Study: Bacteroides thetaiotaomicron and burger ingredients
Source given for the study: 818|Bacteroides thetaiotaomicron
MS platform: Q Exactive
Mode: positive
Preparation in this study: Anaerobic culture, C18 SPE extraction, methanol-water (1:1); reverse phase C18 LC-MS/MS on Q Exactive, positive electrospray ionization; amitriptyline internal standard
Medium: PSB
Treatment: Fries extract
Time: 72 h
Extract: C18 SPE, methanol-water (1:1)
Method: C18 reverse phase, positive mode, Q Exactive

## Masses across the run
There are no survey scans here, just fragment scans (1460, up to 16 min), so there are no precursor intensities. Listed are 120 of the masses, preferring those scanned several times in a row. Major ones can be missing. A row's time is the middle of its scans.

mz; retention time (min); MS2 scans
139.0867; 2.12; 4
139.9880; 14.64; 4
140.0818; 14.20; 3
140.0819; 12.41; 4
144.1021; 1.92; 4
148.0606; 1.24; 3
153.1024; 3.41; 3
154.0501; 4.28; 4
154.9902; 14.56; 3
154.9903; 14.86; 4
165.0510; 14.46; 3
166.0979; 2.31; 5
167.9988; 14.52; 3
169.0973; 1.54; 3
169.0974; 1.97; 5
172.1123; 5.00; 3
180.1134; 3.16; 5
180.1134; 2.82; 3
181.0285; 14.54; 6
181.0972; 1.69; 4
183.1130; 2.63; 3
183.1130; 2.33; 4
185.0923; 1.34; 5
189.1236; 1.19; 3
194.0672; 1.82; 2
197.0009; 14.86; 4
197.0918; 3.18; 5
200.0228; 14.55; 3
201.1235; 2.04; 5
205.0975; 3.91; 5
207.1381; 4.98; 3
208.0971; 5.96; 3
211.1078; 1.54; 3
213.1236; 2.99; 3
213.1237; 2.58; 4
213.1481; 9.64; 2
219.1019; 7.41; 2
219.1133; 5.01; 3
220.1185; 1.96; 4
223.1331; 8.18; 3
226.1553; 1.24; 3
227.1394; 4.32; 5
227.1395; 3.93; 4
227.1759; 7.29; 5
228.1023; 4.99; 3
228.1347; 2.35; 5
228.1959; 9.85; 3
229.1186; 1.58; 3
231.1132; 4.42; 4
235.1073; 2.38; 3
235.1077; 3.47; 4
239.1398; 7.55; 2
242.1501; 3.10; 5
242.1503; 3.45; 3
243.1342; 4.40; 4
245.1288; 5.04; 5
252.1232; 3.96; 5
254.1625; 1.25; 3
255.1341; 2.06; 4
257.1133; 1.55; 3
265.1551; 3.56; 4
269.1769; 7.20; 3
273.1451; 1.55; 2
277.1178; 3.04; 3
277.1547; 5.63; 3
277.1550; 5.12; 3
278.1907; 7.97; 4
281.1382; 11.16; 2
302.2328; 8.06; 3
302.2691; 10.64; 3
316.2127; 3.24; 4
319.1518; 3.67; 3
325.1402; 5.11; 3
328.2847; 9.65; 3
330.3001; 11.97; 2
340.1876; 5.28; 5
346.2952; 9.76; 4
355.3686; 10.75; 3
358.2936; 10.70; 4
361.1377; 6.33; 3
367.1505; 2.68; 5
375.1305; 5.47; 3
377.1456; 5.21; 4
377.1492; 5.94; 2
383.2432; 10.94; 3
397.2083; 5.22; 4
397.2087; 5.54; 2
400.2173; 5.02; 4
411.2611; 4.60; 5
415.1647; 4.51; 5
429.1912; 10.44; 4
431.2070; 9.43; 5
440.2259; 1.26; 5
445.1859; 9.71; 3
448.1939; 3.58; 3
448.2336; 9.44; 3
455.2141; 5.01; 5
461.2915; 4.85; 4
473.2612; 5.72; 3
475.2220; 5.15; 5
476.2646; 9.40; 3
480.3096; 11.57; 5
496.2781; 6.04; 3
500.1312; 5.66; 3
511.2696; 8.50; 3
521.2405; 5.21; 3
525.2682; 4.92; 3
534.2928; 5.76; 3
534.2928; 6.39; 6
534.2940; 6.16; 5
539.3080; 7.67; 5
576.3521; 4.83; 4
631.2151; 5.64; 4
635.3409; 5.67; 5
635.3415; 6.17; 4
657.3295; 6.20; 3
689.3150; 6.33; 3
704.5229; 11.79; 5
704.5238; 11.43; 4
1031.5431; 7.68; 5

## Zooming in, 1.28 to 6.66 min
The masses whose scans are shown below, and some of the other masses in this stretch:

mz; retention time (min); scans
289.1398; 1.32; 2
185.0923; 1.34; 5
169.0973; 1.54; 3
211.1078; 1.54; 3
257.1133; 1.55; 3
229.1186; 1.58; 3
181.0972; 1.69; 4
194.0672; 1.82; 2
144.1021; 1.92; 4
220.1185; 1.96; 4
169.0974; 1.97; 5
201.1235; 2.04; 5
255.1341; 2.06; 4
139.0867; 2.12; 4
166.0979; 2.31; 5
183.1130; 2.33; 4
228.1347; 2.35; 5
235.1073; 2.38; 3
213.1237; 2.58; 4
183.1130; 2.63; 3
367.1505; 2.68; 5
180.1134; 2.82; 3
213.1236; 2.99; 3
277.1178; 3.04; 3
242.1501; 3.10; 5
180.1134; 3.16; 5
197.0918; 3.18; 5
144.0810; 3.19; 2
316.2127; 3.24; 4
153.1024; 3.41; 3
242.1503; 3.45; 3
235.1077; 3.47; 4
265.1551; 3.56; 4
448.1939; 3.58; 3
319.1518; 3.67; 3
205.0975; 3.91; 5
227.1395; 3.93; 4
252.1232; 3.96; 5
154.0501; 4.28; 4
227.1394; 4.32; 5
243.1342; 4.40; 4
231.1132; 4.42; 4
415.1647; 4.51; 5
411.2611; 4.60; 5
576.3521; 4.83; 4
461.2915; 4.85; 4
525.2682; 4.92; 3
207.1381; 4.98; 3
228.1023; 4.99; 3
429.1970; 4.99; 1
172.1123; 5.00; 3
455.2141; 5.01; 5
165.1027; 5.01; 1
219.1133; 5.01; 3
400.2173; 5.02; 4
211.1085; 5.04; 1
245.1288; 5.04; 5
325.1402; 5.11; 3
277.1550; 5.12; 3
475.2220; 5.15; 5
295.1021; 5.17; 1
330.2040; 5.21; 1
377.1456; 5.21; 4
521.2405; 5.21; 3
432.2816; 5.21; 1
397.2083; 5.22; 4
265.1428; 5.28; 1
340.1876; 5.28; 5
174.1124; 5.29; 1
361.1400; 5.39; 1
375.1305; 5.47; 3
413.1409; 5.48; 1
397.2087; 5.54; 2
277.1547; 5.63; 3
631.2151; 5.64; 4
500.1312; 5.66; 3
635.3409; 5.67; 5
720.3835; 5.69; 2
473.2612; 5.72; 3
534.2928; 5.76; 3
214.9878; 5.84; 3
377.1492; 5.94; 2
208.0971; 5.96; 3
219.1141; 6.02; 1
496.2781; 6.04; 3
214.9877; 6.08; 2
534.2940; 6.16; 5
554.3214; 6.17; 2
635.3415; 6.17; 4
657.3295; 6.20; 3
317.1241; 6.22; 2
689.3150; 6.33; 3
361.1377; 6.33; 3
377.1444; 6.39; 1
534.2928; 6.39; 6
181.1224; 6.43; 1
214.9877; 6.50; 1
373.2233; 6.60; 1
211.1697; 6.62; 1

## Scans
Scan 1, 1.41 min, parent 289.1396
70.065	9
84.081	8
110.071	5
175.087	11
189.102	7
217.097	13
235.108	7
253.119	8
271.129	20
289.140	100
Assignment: Likely formula C12H20N2O6 ([M+H]+, ion C12H21N2O6+). Confidence 0.99. Class: Diazines.
Peak formulas, by exact mass:
70.065 C4H8N+
84.081 C5H10N+
175.087 C10H11N2O+
189.102 C11H13N2O+
217.097 C12H13N2O2+
235.108 C12H15N2O3+ loss of 3 H2O
253.119 C12H17N2O4+ loss of 2 H2O
271.129 C12H19N2O5+ loss of H2O
289.140 C12H21N2O6+ precursor
Possible structures for C12H20N2O6 [M+H]+ (probability):
4-[6-(2,3,4-trihydroxybutyl)pyrazin-2-yl]butane-1,2,3-triol, OCC(O)C(O)Cc1cncc(CC(O)C(O)CO)n1 0.09
4-[5-(2,3,4-trihydroxybutyl)pyrazin-2-yl]butane-1,2,3-triol, OCC(O)C(O)Cc1cnc(CC(O)C(O)CO)cn1 (in silico) 0.08
1-[5-(3,4-dihydroxybutyl)pyrazin-2-yl]butane-1,2,3,4-tetrol, OCC(O)CCc1cnc(C(O)C(O)C(O)CO)cn1 0.04
something else 0.79

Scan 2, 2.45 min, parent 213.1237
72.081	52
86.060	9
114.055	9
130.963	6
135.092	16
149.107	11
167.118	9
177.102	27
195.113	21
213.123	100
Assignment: Likely formula C10H16N2O3 ([M+H]+, ion C10H17N2O3+). Confidence 0.97. Class: Carboxylic acids and derivatives.
Peak formulas, by exact mass:
72.081 C4H10N+ loss of C6H7NO3
86.060 C4H8NO+ loss of C6H9NO2
114.055 C5H8NO2+ loss of C5H9NO
135.092 C8H11N2+ loss of C2H6O3
149.107 C9H13N2+ loss of CH2O2 + H2O
167.118 C9H15N2O+ loss of CH2O2
177.102 C10H13N2O+ loss of 2 H2O
195.113 C10H15N2O2+ loss of H2O
213.123 C10H17N2O3+ precursor
Possible structures for C10H16N2O3 [M+H]+ (probability):
CC(C)C1NC(=O)C2C(O)CCN2C1=O 0.20
CC(C)C1NC(=O)C2CC(O)CN2C1=O 0.11
CC(C)C1N=C(O)C2CCC(O)N2C1=O (in silico) 0.08
staphyloamide B, CC(C)C1NC(=O)C2(O)CCCN2C1=O 0.03
something else 0.58

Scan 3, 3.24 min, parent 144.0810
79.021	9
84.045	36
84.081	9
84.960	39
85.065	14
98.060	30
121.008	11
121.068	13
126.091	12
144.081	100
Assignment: Ion formula C10H10N+; adduct and structure open. Possibly formed in the source. Some main peaks are unassigned, so the spectrum may be mixed.

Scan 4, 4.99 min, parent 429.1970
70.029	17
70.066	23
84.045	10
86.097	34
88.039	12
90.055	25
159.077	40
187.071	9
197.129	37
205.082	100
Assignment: Likely formula C18H28N4O8 ([M+H]+, ion C18H29N4O8+). Confidence 0.78.
Peak formulas, by exact mass:
70.029 C3H4NO+
70.066 C4H8N+
84.045 C4H6NO+
86.097 C5H12N+
88.039 C3H6NO2+
90.055 C3H8NO2+
159.077 C6H11N2O3+
187.071 C7H11N2O4+
197.129 C10H17N2O2+
205.082 C7H13N2O5+

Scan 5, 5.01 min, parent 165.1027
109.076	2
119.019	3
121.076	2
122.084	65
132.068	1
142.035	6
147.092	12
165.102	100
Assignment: Ion formula C9H13N2O+; adduct and structure open. A better scan would help confirm this. Confidence 0.92.
Peak formulas, by exact mass:
122.084 C7H10N2+•
147.092 C9H11N2+ loss of H2O
165.102 C9H13N2O+ precursor

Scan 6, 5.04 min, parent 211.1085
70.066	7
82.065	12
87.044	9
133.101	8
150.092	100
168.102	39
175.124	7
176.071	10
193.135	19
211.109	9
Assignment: Likely formula C10H14N2O3 ([M+H]+, ion C10H15N2O3+). Confidence 0.83.
Peak formulas, by exact mass:
70.066 C4H8N+ loss of C6H7NO3
82.065 C5H8N+ loss of C5H7NO3
87.044 C4H7O2+ loss of C6H8N2O
150.092 C9H12NO+ loss of CH3NO2
168.102 C9H14NO2+ loss of HNCO
176.071 C10H10NO2+ loss of H2O + NH3
211.109 C10H15N2O3+ precursor

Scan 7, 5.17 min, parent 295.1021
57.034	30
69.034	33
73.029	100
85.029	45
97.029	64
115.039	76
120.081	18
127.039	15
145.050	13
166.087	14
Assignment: Neutral losses: C6H12O6 to 115.039. Fragments with one fitting formula: 145.050 C6H9O4+, 127.039 C6H7O3+, 115.039 C5H7O3+, 97.029 C5H5O2+, 85.029 C4H5O2+, 73.029 C3H5O2+, 69.034 C4H5O+, 57.034 C3H5O+. No formula scored well. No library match.

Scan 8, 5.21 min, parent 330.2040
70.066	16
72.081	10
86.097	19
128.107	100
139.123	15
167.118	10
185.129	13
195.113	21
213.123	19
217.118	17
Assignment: Likely formula C15H27N3O5 ([M+H]+, ion C15H28N3O5+). Confidence 0.85. Class: Carboxylic acids and derivatives.
Peak formulas, by exact mass:
70.066 C4H8N+
72.081 C4H10N+
86.097 C5H12N+
128.107 C7H14NO+
139.123 C8H15N2+ loss of C7H13NO5
167.118 C9H15N2O+ loss of C6H13NO4
185.129 C9H17N2O2+ loss of C6H11NO3
195.113 C10H15N2O2+ loss of C5H13NO3
213.123 C10H17N2O3+ loss of C5H11NO2
217.118 C9H17N2O4+ loss of C6H11NO

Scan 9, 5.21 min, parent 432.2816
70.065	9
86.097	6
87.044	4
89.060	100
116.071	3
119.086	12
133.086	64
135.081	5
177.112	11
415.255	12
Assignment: Likely Nonaethylene glycol, OCCOCCOCCOCCOCCOCCOCCOCCOCCO (C18H38O10, [M+NH4]+). Confidence 0.85. Class: Organooxygen compounds.
Peak formulas, by exact mass:
89.060 C4H9O2+
119.086 C9H11+
133.086 C6H13O3+
135.081 C9H11O+
177.112 C8H17O4+
415.255 C18H39O10+ loss of NH3
Possible structures for C18H38O10 [M+NH4]+ (probability):
Nonaethylene glycol, OCCOCCOCCOCCOCCOCCOCCOCCOCCO 0.85
something else 0.15

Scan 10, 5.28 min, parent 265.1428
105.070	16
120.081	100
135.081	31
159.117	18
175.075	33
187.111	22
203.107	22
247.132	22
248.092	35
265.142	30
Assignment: Neutral losses: H2O to 247.132. Fragments with one fitting formula: 159.117 C12H15+, 135.081 C9H11O+, 120.081 C8H10N+, 105.070 C8H9+. Commonly read as 120.081 (phenylalanine immonium), though other structures fit. No formula scored well. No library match.

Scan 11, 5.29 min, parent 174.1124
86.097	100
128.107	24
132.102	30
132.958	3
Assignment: Tentatively N-acetyl-l-leucine, CC(=O)NC(CC(C)C)C(=O)O or a related isomer (C8H15NO3, [M+H]+). Confidence 0.63. Class: Carboxylic acids and derivatives.
Peak formulas, by exact mass:
86.097 C5H12N+ loss of C3H4O3
128.107 C7H14NO+ loss of CH2O2
132.102 C6H14NO2+ loss of C2H2O

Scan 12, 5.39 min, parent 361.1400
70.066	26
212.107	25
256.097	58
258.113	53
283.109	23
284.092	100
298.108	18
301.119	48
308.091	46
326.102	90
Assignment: Neutral losses: H2O + NH3 to 326.102, C2H4O2 to 301.119. Formula candidates: C18H21N2O6+, score 0.72. If right, neutral C18H20N2O6, [M+H]+. Under C18H21N2O6+: fragments: 326.102 C18H16NO5+, 308.091 C18H14NO4+, 301.119 C16H17N2O4+, 298.108 C17H16NO4+, 284.092 C16H14NO4+, 258.113 C15H16NO3+, 256.097 C15H14NO3+, 212.107 C14H14NO+, 70.066 C4H8N+. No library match.

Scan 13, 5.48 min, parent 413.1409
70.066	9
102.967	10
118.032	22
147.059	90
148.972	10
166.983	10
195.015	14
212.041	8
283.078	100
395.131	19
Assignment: Neutral losses: H2O to 395.131. Fragments with one fitting formula: 70.066 C4H8N+. No formula scored well. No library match.

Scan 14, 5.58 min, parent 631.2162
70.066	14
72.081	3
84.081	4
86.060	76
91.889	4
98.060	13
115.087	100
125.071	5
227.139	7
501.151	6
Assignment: Fragments with one fitting formula: 115.087 C5H11N2O+, 98.060 C5H8NO+, 86.060 C4H8NO+, 70.066 C4H8N+. No formula scored well. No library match.

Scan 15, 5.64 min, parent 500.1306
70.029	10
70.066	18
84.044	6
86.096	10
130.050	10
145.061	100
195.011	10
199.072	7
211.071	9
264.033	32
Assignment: Fragments with one fitting formula: 145.061 C5H9N2O3+, 130.050 C5H8NO3+, 86.096 C5H12N+, 84.044 C4H6NO+, 70.066 C4H8N+, 70.029 C3H4NO+. Commonly read as 70.066 (proline immonium), though other structures fit. No formula scored well. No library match.

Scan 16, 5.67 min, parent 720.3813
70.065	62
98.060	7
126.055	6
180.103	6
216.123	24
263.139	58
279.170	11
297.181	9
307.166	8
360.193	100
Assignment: Fragments with one fitting formula: 126.055 C6H8NO2+, 98.060 C5H8NO+, 70.065 C4H8N+. Commonly read as 70.065 (proline immonium), though other structures fit. No formula scored well. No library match.

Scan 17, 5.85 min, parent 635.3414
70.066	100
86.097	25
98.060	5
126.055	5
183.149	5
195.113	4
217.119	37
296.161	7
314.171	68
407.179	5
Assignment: Likely formula C30H46N6O9 ([M+H]+, ion C30H47N6O9+). Confidence 0.79.
Peak formulas, by exact mass:
70.066 C4H8N+
86.097 C5H12N+
98.060 C5H8NO+
126.055 C6H8NO2+
183.149 C10H19N2O+
195.113 C10H15N2O2+
217.119 C9H17N2O4+
296.161 C14H22N3O4+
314.171 C14H24N3O5+
Possible structures for C30H46N6O9 [M+H]+ (probability):
CC(C)CC(NC(=O)C1CCCN1C(=O)C1CCC(=O)N1)C(=O)N1CCCC1C(=O)N1CCCC1C(=O)NC(C(=O)O)C(C)O (in silico) 0.12
something else 0.88

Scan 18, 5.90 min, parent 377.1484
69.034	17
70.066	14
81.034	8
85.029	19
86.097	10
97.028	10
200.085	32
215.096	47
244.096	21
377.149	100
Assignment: Neutral losses: C6H10O5 to 215.096. Fragments with one fitting formula: 97.028 C5H5O2+, 86.097 C5H12N+, 85.029 C4H5O2+, 81.034 C5H5O+, 70.066 C4H8N+, 69.034 C4H5O+. Commonly read as 86.097 (leucine or isoleucine immonium), 70.066 (proline immonium), though other structures fit. No formula scored well. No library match.

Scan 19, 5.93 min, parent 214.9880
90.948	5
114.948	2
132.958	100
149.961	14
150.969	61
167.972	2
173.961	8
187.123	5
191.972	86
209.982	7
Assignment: Likely inorganic or metal-containing ion. Confidence 0.80.

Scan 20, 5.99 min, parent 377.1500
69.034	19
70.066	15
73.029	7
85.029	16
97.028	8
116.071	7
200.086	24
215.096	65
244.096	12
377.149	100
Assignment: Neutral losses: C6H10O5 to 215.096. Fragments with one fitting formula: 116.071 C5H10NO2+, 97.028 C5H5O2+, 85.029 C4H5O2+, 73.029 C3H5O2+, 70.066 C4H8N+, 69.034 C4H5O+. Commonly read as 70.066 (proline immonium), though other structures fit. No formula scored well. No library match.

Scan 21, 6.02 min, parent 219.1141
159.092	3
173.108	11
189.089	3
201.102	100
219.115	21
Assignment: Likely formula C12H14N2O2 ([M+H]+, ion C12H15N2O2+). Confidence 0.88.
Peak formulas, by exact mass:
173.108 C11H13N2+ loss of CH2O2
201.102 C12H13N2O+ loss of H2O
219.115 C12H15N2O2+ precursor

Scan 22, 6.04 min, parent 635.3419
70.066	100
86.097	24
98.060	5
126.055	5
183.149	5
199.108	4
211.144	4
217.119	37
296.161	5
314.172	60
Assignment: Best ion formula, uncertain: C30H47N6O9+. Confidence 0.89.
Peak formulas, by exact mass:
70.066 C4H8N+
86.097 C5H12N+
98.060 C5H8NO+
126.055 C6H8NO2+
183.149 C10H19N2O+
217.119 C9H17N2O4+
296.161 C14H22N3O4+
314.172 C14H24N3O5+

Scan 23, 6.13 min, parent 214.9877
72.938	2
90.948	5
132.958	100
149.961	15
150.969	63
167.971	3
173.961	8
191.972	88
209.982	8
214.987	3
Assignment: Likely inorganic or metal-containing ion. Confidence 0.80.

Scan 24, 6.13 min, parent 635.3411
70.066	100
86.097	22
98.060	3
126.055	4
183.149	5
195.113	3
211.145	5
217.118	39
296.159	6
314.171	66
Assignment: Best ion formula, uncertain: C30H47N6O9+. Confidence 0.89.
Peak formulas, by exact mass:
70.066 C4H8N+
86.097 C5H12N+
183.149 C10H19N2O+
211.145 C11H19N2O2+
217.118 C9H17N2O4+
314.171 C14H24N3O5+

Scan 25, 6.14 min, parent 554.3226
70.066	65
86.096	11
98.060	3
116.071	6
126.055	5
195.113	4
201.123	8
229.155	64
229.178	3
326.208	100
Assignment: Fragments with one fitting formula: 126.055 C6H8NO2+, 116.071 C5H10NO2+, 86.096 C5H12N+, 70.066 C4H8N+. Commonly read as 70.066 (proline immonium), though other structures fit. Formula candidates: C31H44N3O6+, score 0.49. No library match.

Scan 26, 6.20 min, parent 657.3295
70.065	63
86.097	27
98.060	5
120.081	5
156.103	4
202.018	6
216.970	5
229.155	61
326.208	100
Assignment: Fragments with one fitting formula: 120.081 C8H10N+, 86.097 C5H12N+, 70.065 C4H8N+. Commonly read as 86.097 (leucine or isoleucine immonium), 70.065 (proline immonium), though other structures fit. No formula scored well. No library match.

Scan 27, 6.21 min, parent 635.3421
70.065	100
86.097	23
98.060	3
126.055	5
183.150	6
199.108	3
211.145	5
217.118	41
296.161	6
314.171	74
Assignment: Best ion formula, uncertain: C30H47N6O9+. Confidence 0.89.
Peak formulas, by exact mass:
70.065 C4H8N+
86.097 C5H12N+
126.055 C6H8NO2+
183.150 C10H19N2O+
211.145 C11H19N2O2+
217.118 C9H17N2O4+
296.161 C14H22N3O4+
314.171 C14H24N3O5+

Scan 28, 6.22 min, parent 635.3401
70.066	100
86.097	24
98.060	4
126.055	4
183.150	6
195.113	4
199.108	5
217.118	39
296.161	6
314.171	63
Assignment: Best ion formula, uncertain: C30H47N6O9+. Confidence 0.89.
Peak formulas, by exact mass:
70.066 C4H8N+
86.097 C5H12N+
98.060 C5H8NO+
126.055 C6H8NO2+
183.150 C10H19N2O+
195.113 C10H15N2O2+
199.108 C9H15N2O3+
217.118 C9H17N2O4+
296.161 C14H22N3O4+
314.171 C14H24N3O5+

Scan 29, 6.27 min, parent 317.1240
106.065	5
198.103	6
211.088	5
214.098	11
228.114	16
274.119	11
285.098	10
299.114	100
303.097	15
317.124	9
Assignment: Best ion formula, uncertain: C15H17N4O4+. A better scan would help confirm this. Confidence 0.67.
Peak formulas, by exact mass:
106.065 C7H8N+
198.103 C12H12N3+ loss of C3H5NO4
211.088 C13H11N2O+ loss of C2H6N2O3
214.098 C12H12N3O+ loss of C3H5NO3
228.114 C13H14N3O+ loss of C2H3NO3
274.119 C14H16N3O3+ loss of HNCO
285.098 C14H13N4O3+ loss of CH4O
299.114 C15H15N4O3+ loss of H2O
317.124 C15H17N4O4+ precursor

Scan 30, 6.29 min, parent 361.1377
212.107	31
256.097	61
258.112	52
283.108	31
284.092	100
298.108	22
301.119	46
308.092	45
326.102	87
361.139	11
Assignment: No formula scored well. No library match.

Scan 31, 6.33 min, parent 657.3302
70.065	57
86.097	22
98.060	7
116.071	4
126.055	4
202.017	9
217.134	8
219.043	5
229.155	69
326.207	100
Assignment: Formula candidates: C40H46N2NaO5+, score 0.62. If right, neutral C40H46N2O5, [M+Na]+. Under C40H46N2NaO5+: assigned product ions: 229.155 C11H21N2O3+, 217.134 C13H17N2O+, 98.060 C5H8NO+, 86.097 C5H12N+, 70.065 C4H8N+. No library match.

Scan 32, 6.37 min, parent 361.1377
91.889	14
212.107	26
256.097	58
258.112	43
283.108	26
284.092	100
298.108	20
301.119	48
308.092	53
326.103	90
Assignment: No formula scored well. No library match.

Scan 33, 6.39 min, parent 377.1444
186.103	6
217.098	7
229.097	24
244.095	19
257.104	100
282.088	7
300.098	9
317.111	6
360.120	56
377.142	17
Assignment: Likely Riboflavin, Cc1cc2nc3c(=O)[nH]c(=O)nc-3n(CC(O)C(O)C(O)CO)c2cc1C (C17H20N4O6, [M+H]+). Confidence 0.81. Class: Pteridines and derivatives.
Peak formulas, by exact mass:
186.103 C11H12N3+ loss of C6H9NO6
217.098 C12H13N2O2+ loss of C5H8N2O4
229.097 C13H13N2O2+ loss of C4H8N2O4
257.104 C13H13N4O2+ loss of C4H8O4
282.088 C15H12N3O3+
300.098 C15H14N3O4+ loss of C2H7NO2
360.120 C17H18N3O6+ loss of NH3
377.142 C17H21N4O6+ precursor
Possible structures for C17H20N4O6 [M+H]+ (probability):
Riboflavin, Cc1cc2nc3c(=O)[nH]c(=O)nc-3n(CC(O)C(O)C(O)CO)c2cc1C 0.81
something else 0.19

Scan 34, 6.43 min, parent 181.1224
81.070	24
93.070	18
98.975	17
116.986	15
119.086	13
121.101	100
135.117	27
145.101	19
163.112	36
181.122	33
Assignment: Likely formula C11H16O2 ([M+H]+, ion C11H17O2+). Confidence 0.88.
Peak formulas, by exact mass:
81.070 C6H9+ loss of C5H8O2
93.070 C7H9+ loss of C4H8O2
119.086 C9H11+ loss of C2H6O2
121.101 C9H13+ loss of C2H4O2
135.117 C10H15+ loss of CH2O2
145.101 C11H13+ loss of 2 H2O
163.112 C11H15O+ loss of H2O
181.122 C11H17O2+ precursor

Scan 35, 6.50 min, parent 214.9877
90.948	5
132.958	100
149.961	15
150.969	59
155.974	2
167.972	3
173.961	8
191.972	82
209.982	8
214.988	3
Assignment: Likely inorganic or metal-containing ion. Confidence 0.80.

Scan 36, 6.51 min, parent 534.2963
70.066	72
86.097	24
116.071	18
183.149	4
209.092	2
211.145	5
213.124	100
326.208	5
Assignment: Fragments with one fitting formula: 116.071 C5H10NO2+, 86.097 C5H12N+, 70.066 C4H8N+. Commonly read as 86.097 (leucine or isoleucine immonium), 70.066 (proline immonium), though other structures fit. Formula candidates: C31H40N3O5+, score 0.40. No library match.

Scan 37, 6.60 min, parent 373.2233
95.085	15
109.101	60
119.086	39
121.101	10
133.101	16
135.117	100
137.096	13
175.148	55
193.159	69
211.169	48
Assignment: Likely formula C19H32O7 ([M+H]+, ion C19H33O7+). Confidence 0.98. Class: Fatty Acyls.
Peak formulas, by exact mass:
95.085 C7H11+
109.101 C8H13+
119.086 C9H11+
121.101 C9H13+
133.101 C10H13+
135.117 C10H15+
137.096 C9H13O+
175.148 C13H19+ loss of C6H14O7
193.159 C13H21O+ loss of C6H12O6
211.169 C13H23O2+ loss of C6H10O5
Possible structures for C19H32O7 [M+H]+ (probability):
CC1=CC(=O)CC(C)(C)C1CCC(C)OC1OC(CO)C(O)C(O)C1O 0.12
something else 0.88

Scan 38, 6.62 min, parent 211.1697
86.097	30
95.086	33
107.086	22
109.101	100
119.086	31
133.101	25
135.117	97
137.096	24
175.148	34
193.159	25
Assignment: Neutral losses: H2O to 193.159, 2 H2O to 175.148. Fragments with one fitting formula: 137.096 C9H13O+, 135.117 C10H15+, 109.101 C8H13+, 107.086 C8H11+, 95.086 C7H11+. No formula scored well. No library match.

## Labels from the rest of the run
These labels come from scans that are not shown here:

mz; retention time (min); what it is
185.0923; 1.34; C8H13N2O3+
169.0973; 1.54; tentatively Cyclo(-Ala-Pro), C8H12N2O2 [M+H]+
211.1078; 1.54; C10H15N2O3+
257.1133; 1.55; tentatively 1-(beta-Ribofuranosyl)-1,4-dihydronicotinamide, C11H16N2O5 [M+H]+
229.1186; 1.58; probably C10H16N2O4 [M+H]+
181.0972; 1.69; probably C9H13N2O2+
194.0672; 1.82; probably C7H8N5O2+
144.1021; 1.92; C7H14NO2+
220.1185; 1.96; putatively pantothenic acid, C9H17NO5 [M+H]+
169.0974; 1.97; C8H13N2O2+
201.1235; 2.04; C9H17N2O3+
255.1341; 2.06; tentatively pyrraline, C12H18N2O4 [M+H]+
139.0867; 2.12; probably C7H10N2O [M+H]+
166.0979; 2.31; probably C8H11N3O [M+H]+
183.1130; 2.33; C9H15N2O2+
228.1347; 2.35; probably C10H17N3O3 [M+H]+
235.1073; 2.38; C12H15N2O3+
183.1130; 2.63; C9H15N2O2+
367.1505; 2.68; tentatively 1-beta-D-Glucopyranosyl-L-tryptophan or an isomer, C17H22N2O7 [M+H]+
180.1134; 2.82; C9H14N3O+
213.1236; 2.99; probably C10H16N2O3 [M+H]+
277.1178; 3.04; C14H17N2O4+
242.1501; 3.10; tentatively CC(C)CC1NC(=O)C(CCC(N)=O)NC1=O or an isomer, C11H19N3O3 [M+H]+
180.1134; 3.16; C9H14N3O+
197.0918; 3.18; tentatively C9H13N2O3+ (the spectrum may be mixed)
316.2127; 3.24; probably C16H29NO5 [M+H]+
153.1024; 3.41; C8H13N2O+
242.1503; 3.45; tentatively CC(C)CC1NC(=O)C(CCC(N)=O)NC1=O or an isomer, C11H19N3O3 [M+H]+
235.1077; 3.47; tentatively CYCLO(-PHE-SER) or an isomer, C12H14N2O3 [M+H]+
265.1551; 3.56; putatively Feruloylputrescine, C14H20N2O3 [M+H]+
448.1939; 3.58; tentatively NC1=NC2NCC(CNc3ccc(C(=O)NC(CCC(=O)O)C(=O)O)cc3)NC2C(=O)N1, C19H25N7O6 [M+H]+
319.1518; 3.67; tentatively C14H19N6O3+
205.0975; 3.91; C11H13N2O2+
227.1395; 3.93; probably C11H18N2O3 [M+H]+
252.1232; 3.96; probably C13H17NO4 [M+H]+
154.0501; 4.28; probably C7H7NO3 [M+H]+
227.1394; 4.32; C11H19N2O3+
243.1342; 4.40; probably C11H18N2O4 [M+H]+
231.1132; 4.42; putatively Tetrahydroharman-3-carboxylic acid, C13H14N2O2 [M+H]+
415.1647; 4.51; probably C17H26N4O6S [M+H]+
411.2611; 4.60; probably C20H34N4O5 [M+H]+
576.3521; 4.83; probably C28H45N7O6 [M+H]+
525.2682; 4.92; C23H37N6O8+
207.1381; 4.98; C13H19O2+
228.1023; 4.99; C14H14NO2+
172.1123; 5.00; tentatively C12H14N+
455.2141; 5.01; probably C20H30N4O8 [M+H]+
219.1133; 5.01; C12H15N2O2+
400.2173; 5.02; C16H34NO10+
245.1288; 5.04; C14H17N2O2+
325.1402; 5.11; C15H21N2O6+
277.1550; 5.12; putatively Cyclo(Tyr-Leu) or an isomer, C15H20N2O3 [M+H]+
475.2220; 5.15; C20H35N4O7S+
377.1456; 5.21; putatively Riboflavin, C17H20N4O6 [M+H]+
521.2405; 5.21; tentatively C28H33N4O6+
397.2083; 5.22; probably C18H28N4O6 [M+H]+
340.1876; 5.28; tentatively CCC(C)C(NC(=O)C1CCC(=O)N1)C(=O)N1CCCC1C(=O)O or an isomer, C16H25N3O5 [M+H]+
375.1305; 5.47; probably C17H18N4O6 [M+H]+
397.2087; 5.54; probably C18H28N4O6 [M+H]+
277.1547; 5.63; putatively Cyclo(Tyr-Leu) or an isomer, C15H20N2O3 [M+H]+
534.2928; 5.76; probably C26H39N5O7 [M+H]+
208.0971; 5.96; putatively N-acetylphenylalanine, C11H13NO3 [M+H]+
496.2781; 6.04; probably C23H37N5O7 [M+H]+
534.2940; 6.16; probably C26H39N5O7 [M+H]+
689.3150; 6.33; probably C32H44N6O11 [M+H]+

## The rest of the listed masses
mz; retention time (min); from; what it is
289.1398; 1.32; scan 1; probably C12H20N2O6 [M+H]+
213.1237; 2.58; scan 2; probably C10H16N2O3 [M+H]+
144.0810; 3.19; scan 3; probably C10H10N+ (the spectrum may be mixed)
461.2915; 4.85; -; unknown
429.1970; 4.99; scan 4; probably C18H28N4O8 [M+H]+
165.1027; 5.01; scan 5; probably C9H13N2O+
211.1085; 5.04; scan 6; probably C10H14N2O3 [M+H]+
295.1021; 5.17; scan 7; unknown
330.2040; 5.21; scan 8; probably C15H27N3O5 [M+H]+
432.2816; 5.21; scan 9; likely Nonaethylene glycol, C18H38O10 [M+NH4]+, usually a lab contaminant
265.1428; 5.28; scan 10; unknown
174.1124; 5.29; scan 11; tentatively N-acetyl-l-leucine or an isomer, C8H15NO3 [M+H]+
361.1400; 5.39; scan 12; unknown
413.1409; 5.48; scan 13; unknown
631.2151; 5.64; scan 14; unknown
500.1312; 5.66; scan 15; unknown
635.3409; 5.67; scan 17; probably C30H46N6O9 [M+H]+
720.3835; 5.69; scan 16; unknown
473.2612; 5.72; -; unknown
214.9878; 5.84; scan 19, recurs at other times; probably an inorganic or metal-containing ion (perhaps background, or a peak's tail)
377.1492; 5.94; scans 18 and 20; unknown
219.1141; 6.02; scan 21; probably C12H14N2O2 [M+H]+
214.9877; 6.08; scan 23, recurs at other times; probably an inorganic or metal-containing ion (perhaps background, or a peak's tail)
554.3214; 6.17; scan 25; unknown
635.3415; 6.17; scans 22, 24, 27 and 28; tentatively C30H47N6O9+
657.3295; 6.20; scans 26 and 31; unknown
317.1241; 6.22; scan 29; tentatively C15H17N4O4+
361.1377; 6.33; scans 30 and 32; unknown
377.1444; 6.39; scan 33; likely Riboflavin, C17H20N4O6 [M+H]+
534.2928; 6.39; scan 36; unknown
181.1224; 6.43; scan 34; probably C11H16O2 [M+H]+
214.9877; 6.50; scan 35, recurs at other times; probably an inorganic or metal-containing ion (perhaps background, or a peak's tail)
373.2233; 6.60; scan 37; probably C19H32O7 [M+H]+
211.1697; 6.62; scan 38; unknown